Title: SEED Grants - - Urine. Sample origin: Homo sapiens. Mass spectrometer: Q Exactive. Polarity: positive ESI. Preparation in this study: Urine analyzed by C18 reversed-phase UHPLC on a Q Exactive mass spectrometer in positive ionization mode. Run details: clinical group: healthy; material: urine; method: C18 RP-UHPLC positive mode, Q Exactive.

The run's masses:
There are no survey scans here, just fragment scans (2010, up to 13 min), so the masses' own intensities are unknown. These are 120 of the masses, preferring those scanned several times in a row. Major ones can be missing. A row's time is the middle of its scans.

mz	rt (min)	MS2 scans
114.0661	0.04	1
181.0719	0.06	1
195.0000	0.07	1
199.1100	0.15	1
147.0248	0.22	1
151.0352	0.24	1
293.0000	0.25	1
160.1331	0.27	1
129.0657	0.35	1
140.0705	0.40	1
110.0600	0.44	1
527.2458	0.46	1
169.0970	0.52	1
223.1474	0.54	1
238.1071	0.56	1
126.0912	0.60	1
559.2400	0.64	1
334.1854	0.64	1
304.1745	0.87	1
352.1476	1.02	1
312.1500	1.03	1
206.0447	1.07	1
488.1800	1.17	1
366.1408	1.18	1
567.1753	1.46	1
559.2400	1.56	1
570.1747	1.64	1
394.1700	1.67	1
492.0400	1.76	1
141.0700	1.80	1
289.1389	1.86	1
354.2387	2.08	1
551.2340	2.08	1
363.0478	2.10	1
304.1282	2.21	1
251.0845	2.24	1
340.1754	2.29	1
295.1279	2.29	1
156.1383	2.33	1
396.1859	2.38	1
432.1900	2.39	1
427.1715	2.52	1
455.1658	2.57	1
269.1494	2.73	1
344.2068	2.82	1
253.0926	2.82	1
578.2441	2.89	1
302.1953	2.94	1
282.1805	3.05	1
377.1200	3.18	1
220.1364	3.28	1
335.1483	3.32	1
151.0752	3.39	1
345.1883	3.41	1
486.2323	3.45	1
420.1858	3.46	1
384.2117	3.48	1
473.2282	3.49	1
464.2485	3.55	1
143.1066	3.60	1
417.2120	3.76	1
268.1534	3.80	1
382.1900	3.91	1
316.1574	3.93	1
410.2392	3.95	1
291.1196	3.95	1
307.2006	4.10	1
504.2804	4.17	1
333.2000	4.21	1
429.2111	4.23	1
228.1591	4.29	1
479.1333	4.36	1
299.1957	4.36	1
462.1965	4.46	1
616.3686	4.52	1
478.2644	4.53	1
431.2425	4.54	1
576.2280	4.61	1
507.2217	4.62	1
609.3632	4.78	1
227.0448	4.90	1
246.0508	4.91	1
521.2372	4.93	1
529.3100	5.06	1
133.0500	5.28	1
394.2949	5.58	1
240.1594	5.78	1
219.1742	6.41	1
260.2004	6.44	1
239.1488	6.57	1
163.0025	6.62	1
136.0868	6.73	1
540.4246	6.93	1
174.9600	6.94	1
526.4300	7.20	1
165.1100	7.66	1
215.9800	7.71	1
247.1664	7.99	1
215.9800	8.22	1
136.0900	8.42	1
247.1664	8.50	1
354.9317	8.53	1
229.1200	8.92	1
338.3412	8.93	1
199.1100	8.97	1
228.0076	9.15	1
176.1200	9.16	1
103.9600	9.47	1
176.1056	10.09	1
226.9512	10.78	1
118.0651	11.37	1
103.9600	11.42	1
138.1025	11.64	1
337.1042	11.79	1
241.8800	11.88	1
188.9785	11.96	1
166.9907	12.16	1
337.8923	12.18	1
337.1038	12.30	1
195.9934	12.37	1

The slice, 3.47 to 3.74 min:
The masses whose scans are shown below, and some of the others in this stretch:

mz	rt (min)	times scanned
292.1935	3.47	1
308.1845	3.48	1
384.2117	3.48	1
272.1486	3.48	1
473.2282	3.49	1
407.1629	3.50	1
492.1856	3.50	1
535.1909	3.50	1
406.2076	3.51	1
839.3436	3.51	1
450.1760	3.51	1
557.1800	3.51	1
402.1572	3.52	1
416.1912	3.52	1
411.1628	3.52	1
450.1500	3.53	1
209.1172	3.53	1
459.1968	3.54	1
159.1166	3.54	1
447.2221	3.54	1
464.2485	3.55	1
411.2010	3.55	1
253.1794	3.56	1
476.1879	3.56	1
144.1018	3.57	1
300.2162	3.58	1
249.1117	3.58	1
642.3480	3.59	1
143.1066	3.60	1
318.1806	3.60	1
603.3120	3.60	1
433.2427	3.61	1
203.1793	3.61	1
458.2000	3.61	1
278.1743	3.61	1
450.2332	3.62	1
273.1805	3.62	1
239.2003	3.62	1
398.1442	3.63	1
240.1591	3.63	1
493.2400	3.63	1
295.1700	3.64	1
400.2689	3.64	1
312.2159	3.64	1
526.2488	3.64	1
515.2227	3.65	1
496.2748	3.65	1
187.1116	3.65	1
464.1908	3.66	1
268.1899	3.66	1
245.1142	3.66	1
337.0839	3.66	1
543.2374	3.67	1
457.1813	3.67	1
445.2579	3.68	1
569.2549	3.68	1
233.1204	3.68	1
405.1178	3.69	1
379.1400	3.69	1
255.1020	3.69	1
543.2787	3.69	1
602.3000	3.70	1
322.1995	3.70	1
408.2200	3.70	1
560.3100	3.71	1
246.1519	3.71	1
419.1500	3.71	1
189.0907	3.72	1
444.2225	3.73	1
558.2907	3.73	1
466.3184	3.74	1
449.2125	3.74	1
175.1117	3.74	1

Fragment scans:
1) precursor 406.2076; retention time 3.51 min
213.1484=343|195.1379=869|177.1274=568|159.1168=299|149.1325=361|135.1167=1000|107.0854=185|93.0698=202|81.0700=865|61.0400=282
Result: Level 3: related to the [M+NH4]+ ion of 2-[2-[(Z)-pent-2-enyl]-3-[3,4,5-trihydroxy-6-(hydroxymethyl)oxan-2-yl]oxycyclopentyl]acetic acid, CCC=CCC1C(CC(=O)O)CCC1OC1OC(CO)C(O)C(O)C1O, with +O -H2 (+13.9793 Da). Formula C18H28O9, [M+NH4]+. The link is tentative.
Fragment ions: 81.0700 = C6H9+; 93.0698 = C7H9+; 107.0854 = C8H11+; 135.1167 = C10H15+; 149.1325 = C11H17+; 159.1168 = C12H15+; 177.1274 = C12H17O+; 195.1379 = C12H19O2+

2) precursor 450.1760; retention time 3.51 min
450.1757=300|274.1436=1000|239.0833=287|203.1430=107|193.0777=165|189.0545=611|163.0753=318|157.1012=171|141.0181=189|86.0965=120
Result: Likely formula C22H27NO9 ([M+H]+, ion C22H28NO9+). Estimated probability 0.93.
Possible structures for C22H27NO9 [M+H]+ (probability): O=C(O)C1OC(Oc2cc(C=CC=CC(=O)N3CCCCC3)ccc2O)C(O)C(O)C1O (19%); O=C(O)C1OC(Oc2ccc(C=CC=CC(=O)N3CCCCC3)cc2O)C(O)C(O)C1O (in silico) (7%); something else (74%)
Fragment ions: 86.0965 = C5H12N+; 141.0181 = C6H5O4+; 157.1012 = C12H13+; 163.0753 = C10H11O2+; 189.0545 = C11H9O3+; 203.1430 = C14H19O+; 274.1436 = C16H20NO3+; 450.1757 = precursor

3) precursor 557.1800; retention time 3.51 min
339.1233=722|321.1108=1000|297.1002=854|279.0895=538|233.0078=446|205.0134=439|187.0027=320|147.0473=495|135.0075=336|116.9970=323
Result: No confident formula. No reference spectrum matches.

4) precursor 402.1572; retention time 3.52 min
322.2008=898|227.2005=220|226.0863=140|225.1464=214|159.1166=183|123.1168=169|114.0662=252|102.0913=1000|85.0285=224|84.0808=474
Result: Neutral losses: SO3 to 322.2008. Fragments with one fitting formula: 159.1166 C12H15+, 123.1168 C9H15+, 102.0913 C5H12NO+, 85.0285 C4H5O2+, 84.0808 C5H10N+. Often a marker: 84.0808 (lysine or pipecolate immonium); isomers are possible. Ranked ion formulas (unconfirmed): C18H28NO7S+ 0.30. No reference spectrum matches.

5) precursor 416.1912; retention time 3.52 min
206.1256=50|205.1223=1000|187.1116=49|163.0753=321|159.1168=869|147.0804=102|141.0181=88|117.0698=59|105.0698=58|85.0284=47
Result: Likely formula C19H26O9 ([M+NH4]+, ion C19H30NO9+). Estimated probability 1.00.
Fragment ions: 85.0284 = C4H5O2+; 105.0698 = C8H9+; 117.0698 = C9H9+; 141.0181 = C6H5O4+; 147.0804 = C10H11O+; 159.1168 = C12H15+; 163.0753 = C10H11O2+; 187.1116 = C13H15O+; 205.1223 = C13H17O2+

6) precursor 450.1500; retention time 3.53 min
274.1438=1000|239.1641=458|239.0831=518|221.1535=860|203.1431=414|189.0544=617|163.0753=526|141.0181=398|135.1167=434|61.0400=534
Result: Fragments with one fitting formula: 135.1167 C10H15+. No confident formula. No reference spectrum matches.

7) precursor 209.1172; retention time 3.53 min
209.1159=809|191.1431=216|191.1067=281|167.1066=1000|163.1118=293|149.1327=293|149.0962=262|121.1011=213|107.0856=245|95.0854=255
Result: Composition C12H17O3+; not identified further. Estimated probability 0.99.
Fragment ions: 95.0854 = C7H11+; 107.0856 = C8H11+; 121.1011 = C9H13+ loss of C3H4O3; 149.0962 = C10H13O+ loss of C2H4O2; 163.1118 = C11H15O+ loss of CH2O2; 167.1066 = C10H15O2+ loss of C2H2O; 191.1067 = C12H15O2+ loss of H2O; 209.1159 = precursor

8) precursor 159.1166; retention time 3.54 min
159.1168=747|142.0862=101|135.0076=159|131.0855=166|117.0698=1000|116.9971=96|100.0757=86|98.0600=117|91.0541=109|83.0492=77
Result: Ion formula probably C12H15+. This scan alone may not settle the call. Estimated probability 0.70.
Fragment ions: 91.0541 = C7H7+ loss of C5H8; 117.0698 = C9H9+ loss of C3H6; 131.0855 = C10H11+ loss of C2H4; 159.1168 = precursor

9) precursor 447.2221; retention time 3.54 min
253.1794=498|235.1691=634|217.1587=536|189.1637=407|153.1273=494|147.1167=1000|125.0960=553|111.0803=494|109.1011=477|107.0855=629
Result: Composition C21H35O10+; not identified further. Estimated probability 0.98.
Fragment ions: 107.0855 = C8H11+; 109.1011 = C8H13+; 111.0803 = C7H11O+; 125.0960 = C8H13O+; 147.1167 = C11H15+; 153.1273 = C10H17O+; 189.1637 = C14H21+; 217.1587 = C15H21O+; 235.1691 = C15H23O2+; 253.1794 = C15H25O3+

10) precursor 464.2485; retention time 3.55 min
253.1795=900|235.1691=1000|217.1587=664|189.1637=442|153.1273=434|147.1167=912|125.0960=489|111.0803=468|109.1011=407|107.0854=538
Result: Likely formula C21H34O10 ([M+NH4]+, ion C21H38NO10+). Estimated probability 0.97.
Fragment ions: 107.0854 = C8H11+; 109.1011 = C8H13+; 111.0803 = C7H11O+; 125.0960 = C8H13O+; 147.1167 = C11H15+; 153.1273 = C10H17O+; 189.1637 = C14H21+; 217.1587 = C15H21O+; 235.1691 = C15H23O2+; 253.1795 = C15H25O3+

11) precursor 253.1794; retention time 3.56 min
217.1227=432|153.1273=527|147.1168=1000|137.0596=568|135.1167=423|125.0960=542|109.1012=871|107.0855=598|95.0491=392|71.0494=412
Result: Composition C15H25O3+; not identified further. Estimated probability 1.00.
Fragment ions: 71.0494 = C4H7O+; 95.0491 = C6H7O+; 107.0855 = C8H11+; 109.1012 = C8H13+; 125.0960 = C8H13O+; 135.1167 = C10H15+; 137.0596 = C8H9O2+; 147.1168 = C11H15+; 153.1273 = C10H17O+

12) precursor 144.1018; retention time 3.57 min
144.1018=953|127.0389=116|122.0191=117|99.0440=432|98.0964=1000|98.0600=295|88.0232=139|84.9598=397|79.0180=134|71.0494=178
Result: Composition C7H14NO2+; not identified further. Estimated probability 1.00.
Fragment ions: 71.0494 = C4H7O+ loss of C3H7NO; 79.0180 = C5H3O+; 98.0600 = C5H8NO+ loss of C2H6O; 98.0964 = C6H12N+ loss of CH2O2; 99.0440 = C5H7O2+ loss of C2H7N; 144.1018 = precursor

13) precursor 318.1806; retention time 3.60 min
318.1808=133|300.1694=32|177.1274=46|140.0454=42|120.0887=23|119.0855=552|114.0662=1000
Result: Likely formula C17H23N3O3 ([M+H]+, ion C17H24N3O3+). Estimated probability 0.90.
Fragment ions: 114.0662 = C4H8N3O+; 119.0855 = C9H11+; 140.0454 = C5H6N3O2+; 177.1274 = C12H17O+; 318.1808 = precursor

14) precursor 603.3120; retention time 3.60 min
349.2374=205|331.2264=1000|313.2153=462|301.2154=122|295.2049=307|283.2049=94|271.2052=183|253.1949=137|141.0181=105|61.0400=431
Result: Ranked ion formulas (unconfirmed): C28H47N2O12+ 0.27. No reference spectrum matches.

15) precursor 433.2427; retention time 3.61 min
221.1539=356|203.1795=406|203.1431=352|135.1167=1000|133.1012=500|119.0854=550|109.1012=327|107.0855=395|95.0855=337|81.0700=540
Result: Fragments with one fitting formula: 135.1167 C10H15+, 133.1012 C10H13+, 119.0854 C9H11+, 109.1012 C8H13+, 107.0855 C8H11+, 95.0855 C7H11+, 81.0700 C6H9+. No confident formula. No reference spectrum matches.

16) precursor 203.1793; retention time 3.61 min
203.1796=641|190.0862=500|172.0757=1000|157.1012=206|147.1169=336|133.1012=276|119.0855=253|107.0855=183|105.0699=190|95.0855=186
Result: Composition C15H23+; not identified further. Estimated probability 0.98.
Fragment ions: 95.0855 = C7H11+; 105.0699 = C8H9+ loss of C7H14; 107.0855 = C8H11+ loss of C7H12; 119.0855 = C9H11+ loss of C6H12; 133.1012 = C10H13+ loss of C5H10; 147.1169 = C11H15+ loss of C4H8; 203.1796 = precursor

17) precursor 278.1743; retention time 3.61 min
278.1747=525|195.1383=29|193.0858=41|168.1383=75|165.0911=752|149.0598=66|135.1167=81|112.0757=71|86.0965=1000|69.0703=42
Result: Ion formula probably C16H24NO3+. Estimated probability 0.77.
Fragment ions: 69.0703 = C5H9+; 86.0965 = C5H12N+; 112.0757 = C6H10NO+; 135.1167 = C10H15+; 149.0598 = C9H9O2+; 165.0911 = C10H13O2+; 168.1383 = C10H18NO+; 193.0858 = C11H13O3+ loss of C5H11N; 278.1747 = precursor

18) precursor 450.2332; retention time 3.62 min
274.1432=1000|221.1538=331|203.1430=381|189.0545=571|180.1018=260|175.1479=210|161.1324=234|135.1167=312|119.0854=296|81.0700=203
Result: Ion formula probably C20H36NO10+. This scan alone may not settle the call. Estimated probability 0.88.
Fragment ions: 81.0700 = C6H9+; 119.0854 = C9H11+; 135.1167 = C10H15+; 161.1324 = C12H17+; 175.1479 = C13H19+; 180.1018 = C10H14NO2+; 189.0545 = C11H9O3+; 203.1430 = C14H19O+; 221.1538 = C14H21O2+

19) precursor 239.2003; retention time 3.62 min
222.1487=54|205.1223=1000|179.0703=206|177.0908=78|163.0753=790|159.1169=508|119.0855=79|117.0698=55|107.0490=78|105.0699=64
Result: Ion formula probably C15H27O2+. Much of the strong signal is not assigned to this ion.

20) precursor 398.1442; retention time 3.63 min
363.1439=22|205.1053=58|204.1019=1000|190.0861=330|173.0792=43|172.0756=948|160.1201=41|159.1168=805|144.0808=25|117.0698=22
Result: Ion formula probably C18H24NO9+. Estimated probability 0.60.
Fragment ions: 159.1168 = C12H15+; 172.0756 = C11H10NO+; 190.0861 = C11H12NO2+; 204.1019 = C12H14NO2+

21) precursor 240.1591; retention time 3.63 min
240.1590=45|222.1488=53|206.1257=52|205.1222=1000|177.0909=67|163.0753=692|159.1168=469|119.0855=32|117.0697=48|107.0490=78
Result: [M+NH4]+ of C13H18O3; best candidate, uncertain: 2-Hydroxyibuprofen, CC(C(=O)O)c1ccc(CC(C)(C)O)cc1. Estimated probability 0.55. Likely class: Phenylpropanoic acids.
Possible structures for C13H18O3 [M+NH4]+ (probability): 2-Hydroxyibuprofen, CC(C(=O)O)c1ccc(CC(C)(C)O)cc1 (55%); something else (45%)
Fragment ions: 107.0490 = C7H7O+; 117.0697 = C9H9+; 159.1168 = C12H15+; 163.0753 = C10H11O2+; 177.0909 = C11H13O2+; 205.1222 = C13H17O2+ loss of H2O + NH3; 222.1488 = C13H20NO2+ loss of H2O; 240.1590 = precursor

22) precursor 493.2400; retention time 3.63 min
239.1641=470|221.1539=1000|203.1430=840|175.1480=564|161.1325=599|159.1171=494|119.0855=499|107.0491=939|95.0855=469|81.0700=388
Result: Fragments with one fitting formula: 161.1325 C12H17+, 159.1171 C12H15+, 119.0855 C9H11+, 107.0491 C7H7O+, 95.0855 C7H11+, 81.0700 C6H9+. Ranked ion formulas (unconfirmed): C21H37N2O11+ 0.17. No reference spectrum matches.

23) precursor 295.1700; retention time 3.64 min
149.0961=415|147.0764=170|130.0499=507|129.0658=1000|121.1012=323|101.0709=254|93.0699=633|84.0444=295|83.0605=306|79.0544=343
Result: Ion formula probably C20H23O2+. This spectrum alone may not be enough to confirm it. Much of the strong signal is not assigned to this ion.

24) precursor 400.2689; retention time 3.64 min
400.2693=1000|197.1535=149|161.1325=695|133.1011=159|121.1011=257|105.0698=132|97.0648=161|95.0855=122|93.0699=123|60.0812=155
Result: A weak lead: CAR 14:2;O2, C21H37NO6, [M+H]+. Estimated probability 0.59.
Fragment ions: 60.0812 = C3H10N+; 93.0699 = C7H9+; 95.0855 = C7H11+; 97.0648 = C6H9O+; 105.0698 = C8H9+; 121.1011 = C9H13+; 133.1011 = C10H13+; 161.1325 = C12H17+; 197.1535 = C12H21O2+; 400.2693 = precursor

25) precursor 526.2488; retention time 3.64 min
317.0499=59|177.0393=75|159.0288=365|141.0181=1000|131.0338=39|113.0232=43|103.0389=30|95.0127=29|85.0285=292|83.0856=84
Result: Likely formula C22H36O13 ([M+NH4]+, ion C22H40NO13+). Estimated probability 0.95.
Fragment ions: 83.0856 = C6H11+; 85.0285 = C4H5O2+; 113.0232 = C5H5O3+; 141.0181 = C6H5O4+; 159.0288 = C6H7O5+; 177.0393 = C6H9O6+

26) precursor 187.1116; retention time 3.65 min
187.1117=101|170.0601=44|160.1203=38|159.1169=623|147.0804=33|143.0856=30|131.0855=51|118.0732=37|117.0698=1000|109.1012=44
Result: Composition C13H15O+; not identified further. Estimated probability 1.00.
Fragment ions: 117.0698 = C9H9+ loss of C4H6O; 131.0855 = C10H11+ loss of C3H4O; 159.1169 = C12H15+ loss of CO; 187.1117 = precursor

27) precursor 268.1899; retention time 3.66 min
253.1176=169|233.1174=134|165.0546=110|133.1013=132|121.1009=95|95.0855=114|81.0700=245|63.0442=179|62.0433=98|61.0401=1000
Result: Likely formula C15H22O3 ([M+NH4]+, ion C15H26NO3+). Much of the strong signal is not assigned to this ion.

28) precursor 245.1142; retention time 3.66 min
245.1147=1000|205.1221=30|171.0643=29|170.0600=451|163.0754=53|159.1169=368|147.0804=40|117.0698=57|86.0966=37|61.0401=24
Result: Appears at about the same time as scan 21, and the two masses fit one molecule, C13H18O3, as [M+NH4]+ there and [M+Na]+ here. The ion is then C13H18NaO3+.
Fragment ions: 117.0698 = C9H9+; 147.0804 = C10H11O+ loss of C3H7NaO2; 159.1169 = C12H15+ loss of CH3NaO3; 163.0754 = C10H11O2+ loss of C3H7NaO; 205.1221 = C13H17O2+ loss of HNaO; 245.1147 = precursor

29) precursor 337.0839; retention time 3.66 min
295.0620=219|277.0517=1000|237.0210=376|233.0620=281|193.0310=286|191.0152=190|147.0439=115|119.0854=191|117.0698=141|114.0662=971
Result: Fragments with one fitting formula: 119.0854 C9H11+, 117.0698 C9H9+, 114.0662 C4H8N3O+. No confident formula. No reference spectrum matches.

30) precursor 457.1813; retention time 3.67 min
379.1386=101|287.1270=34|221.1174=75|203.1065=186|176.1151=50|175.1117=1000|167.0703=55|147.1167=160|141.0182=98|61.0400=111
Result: Ranked ion formulas (unconfirmed): C20H29N2O10+ 0.57. Top candidate: [M+H]+ of C20H28N2O10. Under C20H29N2O10+: assigned ions: 379.1386 C19H23O8+, 221.1174 C13H17O3+, 203.1065 C13H15O2+, 175.1117 C12H15O+, 167.0703 C9H11O3+, 147.1167 C11H15+, 141.0182 C6H5O4+. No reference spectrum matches.

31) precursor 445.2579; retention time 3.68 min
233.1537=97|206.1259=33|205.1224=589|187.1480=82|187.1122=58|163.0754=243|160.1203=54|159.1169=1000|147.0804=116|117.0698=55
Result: Comes out with scan 21, and the two masses fit one molecule, C13H18O3, as [M+NH4]+ there and [2M+H]+ here. The ion is then C26H37O6+.
Fragment ions: 117.0698 = C9H9+; 147.0804 = C10H11O+; 159.1169 = C12H15+; 163.0754 = C10H11O2+; 187.1122 = C13H15O+; 187.1480 = C14H19+; 205.1224 = C13H17O2+; 233.1537 = C15H21O2+

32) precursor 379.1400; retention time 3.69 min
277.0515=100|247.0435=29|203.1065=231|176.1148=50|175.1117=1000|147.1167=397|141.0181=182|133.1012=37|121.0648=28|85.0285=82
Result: Fragments with one fitting formula: 147.1167 C11H15+, 85.0285 C4H5O2+. Ranked ion formulas (unconfirmed): C20H19N4O4+ 0.41. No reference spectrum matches.

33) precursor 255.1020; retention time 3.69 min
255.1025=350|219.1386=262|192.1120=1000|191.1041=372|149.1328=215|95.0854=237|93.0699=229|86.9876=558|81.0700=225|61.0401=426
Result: Fragments with one fitting formula: 93.0699 C7H9+, 81.0700 C6H9+. No confident formula. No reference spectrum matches.

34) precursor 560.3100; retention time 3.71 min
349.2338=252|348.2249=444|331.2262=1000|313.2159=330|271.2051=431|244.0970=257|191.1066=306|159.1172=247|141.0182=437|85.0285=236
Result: Composition C27H46NO11+; not identified further. Estimated probability 0.96.
Fragment ions: 85.0285 = C4H5O2+; 141.0182 = C6H5O4+; 159.1172 = C12H15+; 191.1066 = C12H15O2+; 244.0970 = C14H14NO3+; 271.2051 = C19H27O+; 331.2262 = C21H31O3+

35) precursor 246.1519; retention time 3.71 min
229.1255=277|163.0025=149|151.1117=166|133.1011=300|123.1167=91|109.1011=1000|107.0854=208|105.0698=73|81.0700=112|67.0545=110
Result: Composition C12H24NO2S+; not identified further. Estimated probability 0.97.
Fragment ions: 67.0545 = C5H7+; 81.0700 = C6H9+; 105.0698 = C8H9+; 107.0854 = C8H11+; 109.1011 = C8H13+; 123.1167 = C9H15+; 133.1011 = C10H13+; 151.1117 = C10H15O+; 229.1255 = C12H21O2S+ loss of NH3

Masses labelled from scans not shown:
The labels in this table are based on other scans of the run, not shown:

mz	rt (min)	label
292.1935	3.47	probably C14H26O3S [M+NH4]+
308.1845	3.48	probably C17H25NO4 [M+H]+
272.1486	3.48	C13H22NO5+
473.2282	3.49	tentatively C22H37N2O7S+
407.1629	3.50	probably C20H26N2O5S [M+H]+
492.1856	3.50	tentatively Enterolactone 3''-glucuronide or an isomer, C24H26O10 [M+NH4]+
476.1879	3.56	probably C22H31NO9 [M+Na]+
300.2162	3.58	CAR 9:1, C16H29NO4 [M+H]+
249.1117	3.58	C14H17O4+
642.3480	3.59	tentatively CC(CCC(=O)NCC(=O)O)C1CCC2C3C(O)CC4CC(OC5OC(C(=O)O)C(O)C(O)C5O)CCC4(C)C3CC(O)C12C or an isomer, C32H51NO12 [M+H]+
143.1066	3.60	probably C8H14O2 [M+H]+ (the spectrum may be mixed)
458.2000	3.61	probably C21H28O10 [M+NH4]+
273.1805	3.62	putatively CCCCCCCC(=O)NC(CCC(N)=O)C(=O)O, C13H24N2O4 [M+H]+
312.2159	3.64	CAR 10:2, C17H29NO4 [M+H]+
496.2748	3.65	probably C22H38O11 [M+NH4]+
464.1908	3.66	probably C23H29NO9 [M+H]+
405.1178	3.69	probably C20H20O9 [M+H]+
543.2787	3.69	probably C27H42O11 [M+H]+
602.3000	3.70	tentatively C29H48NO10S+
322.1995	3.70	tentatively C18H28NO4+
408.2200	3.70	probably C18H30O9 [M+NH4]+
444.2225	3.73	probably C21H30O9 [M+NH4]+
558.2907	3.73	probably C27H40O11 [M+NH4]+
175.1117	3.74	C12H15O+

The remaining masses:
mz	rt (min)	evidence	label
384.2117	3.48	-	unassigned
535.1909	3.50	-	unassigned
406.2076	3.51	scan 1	probably C18H28O9 [M+NH4]+
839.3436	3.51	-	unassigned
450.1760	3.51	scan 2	probably C22H27NO9 [M+H]+
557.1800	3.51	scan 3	unassigned
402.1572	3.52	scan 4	unassigned
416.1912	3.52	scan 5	probably C19H26O9 [M+NH4]+
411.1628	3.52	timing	probably [M+Na]+ of the molecule that gives 406.2076 (C18H28O9)
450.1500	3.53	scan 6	unassigned
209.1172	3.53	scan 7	C12H17O3+
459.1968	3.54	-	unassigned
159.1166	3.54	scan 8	tentatively C12H15+
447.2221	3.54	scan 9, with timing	probably [M+H]+ of the molecule that gives 464.2485 (C21H34O10)
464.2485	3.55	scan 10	probably C21H34O10 [M+NH4]+
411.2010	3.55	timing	probably [M+H-2H2O]+ of the molecule that gives 464.2485 (C21H34O10)
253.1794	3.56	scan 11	C15H25O3+
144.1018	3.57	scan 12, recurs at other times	C7H14NO2+ (perhaps background, or a peak's tail)
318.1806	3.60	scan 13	probably C17H23N3O3 [M+H]+
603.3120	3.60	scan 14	unassigned
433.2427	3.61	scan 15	unassigned
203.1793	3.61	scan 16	C15H23+
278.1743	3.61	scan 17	tentatively C16H24NO3+
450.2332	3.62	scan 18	tentatively C20H36NO10+
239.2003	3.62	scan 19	tentatively C15H27O2+ (the spectrum may be mixed)
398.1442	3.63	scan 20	tentatively C18H24NO9+
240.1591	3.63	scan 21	tentatively 2-Hydroxyibuprofen, C13H18O3 [M+NH4]+
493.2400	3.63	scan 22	unassigned
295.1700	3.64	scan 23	tentatively C20H23O2+ (the spectrum may be mixed)
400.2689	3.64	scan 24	tentatively CAR 14:2;O2, C21H37NO6 [M+H]+
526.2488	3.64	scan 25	probably C22H36O13 [M+NH4]+
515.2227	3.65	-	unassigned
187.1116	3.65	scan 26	C13H15O+
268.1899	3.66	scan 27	probably C15H22O3 [M+NH4]+ (the spectrum may be mixed)
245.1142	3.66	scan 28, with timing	probably [M+Na]+ of the molecule that gives 240.1591 (tentatively 2-Hydroxyibuprofen)
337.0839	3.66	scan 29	unassigned
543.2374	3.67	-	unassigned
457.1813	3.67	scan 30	unassigned
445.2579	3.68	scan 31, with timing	probably [2M+H]+ of the molecule that gives 240.1591 (tentatively 2-Hydroxyibuprofen)
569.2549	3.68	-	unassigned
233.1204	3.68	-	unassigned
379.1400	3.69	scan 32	unassigned
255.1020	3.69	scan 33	unassigned
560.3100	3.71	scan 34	C27H46NO11+
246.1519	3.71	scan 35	C12H24NO2S+
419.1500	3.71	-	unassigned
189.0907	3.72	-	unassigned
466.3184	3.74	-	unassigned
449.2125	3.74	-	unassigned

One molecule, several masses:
- At 3.51 min, 2 masses probably come from one molecule, C18H28O9: 406.2076 [M+NH4]+ and 411.1628 [M+Na]+.
- At 3.55 min, 3 masses probably come from one molecule, C21H34O10: 464.2485 [M+NH4]+, 447.2221 [M+H]+ and 411.2010 [M+H-2H2O]+.
- At 3.63 min, 3 masses probably come from one molecule, tentatively 2-Hydroxyibuprofen (C13H18O3): 240.1591 [M+NH4]+, 245.1142 [M+Na]+ and 445.2579 [2M+H]+.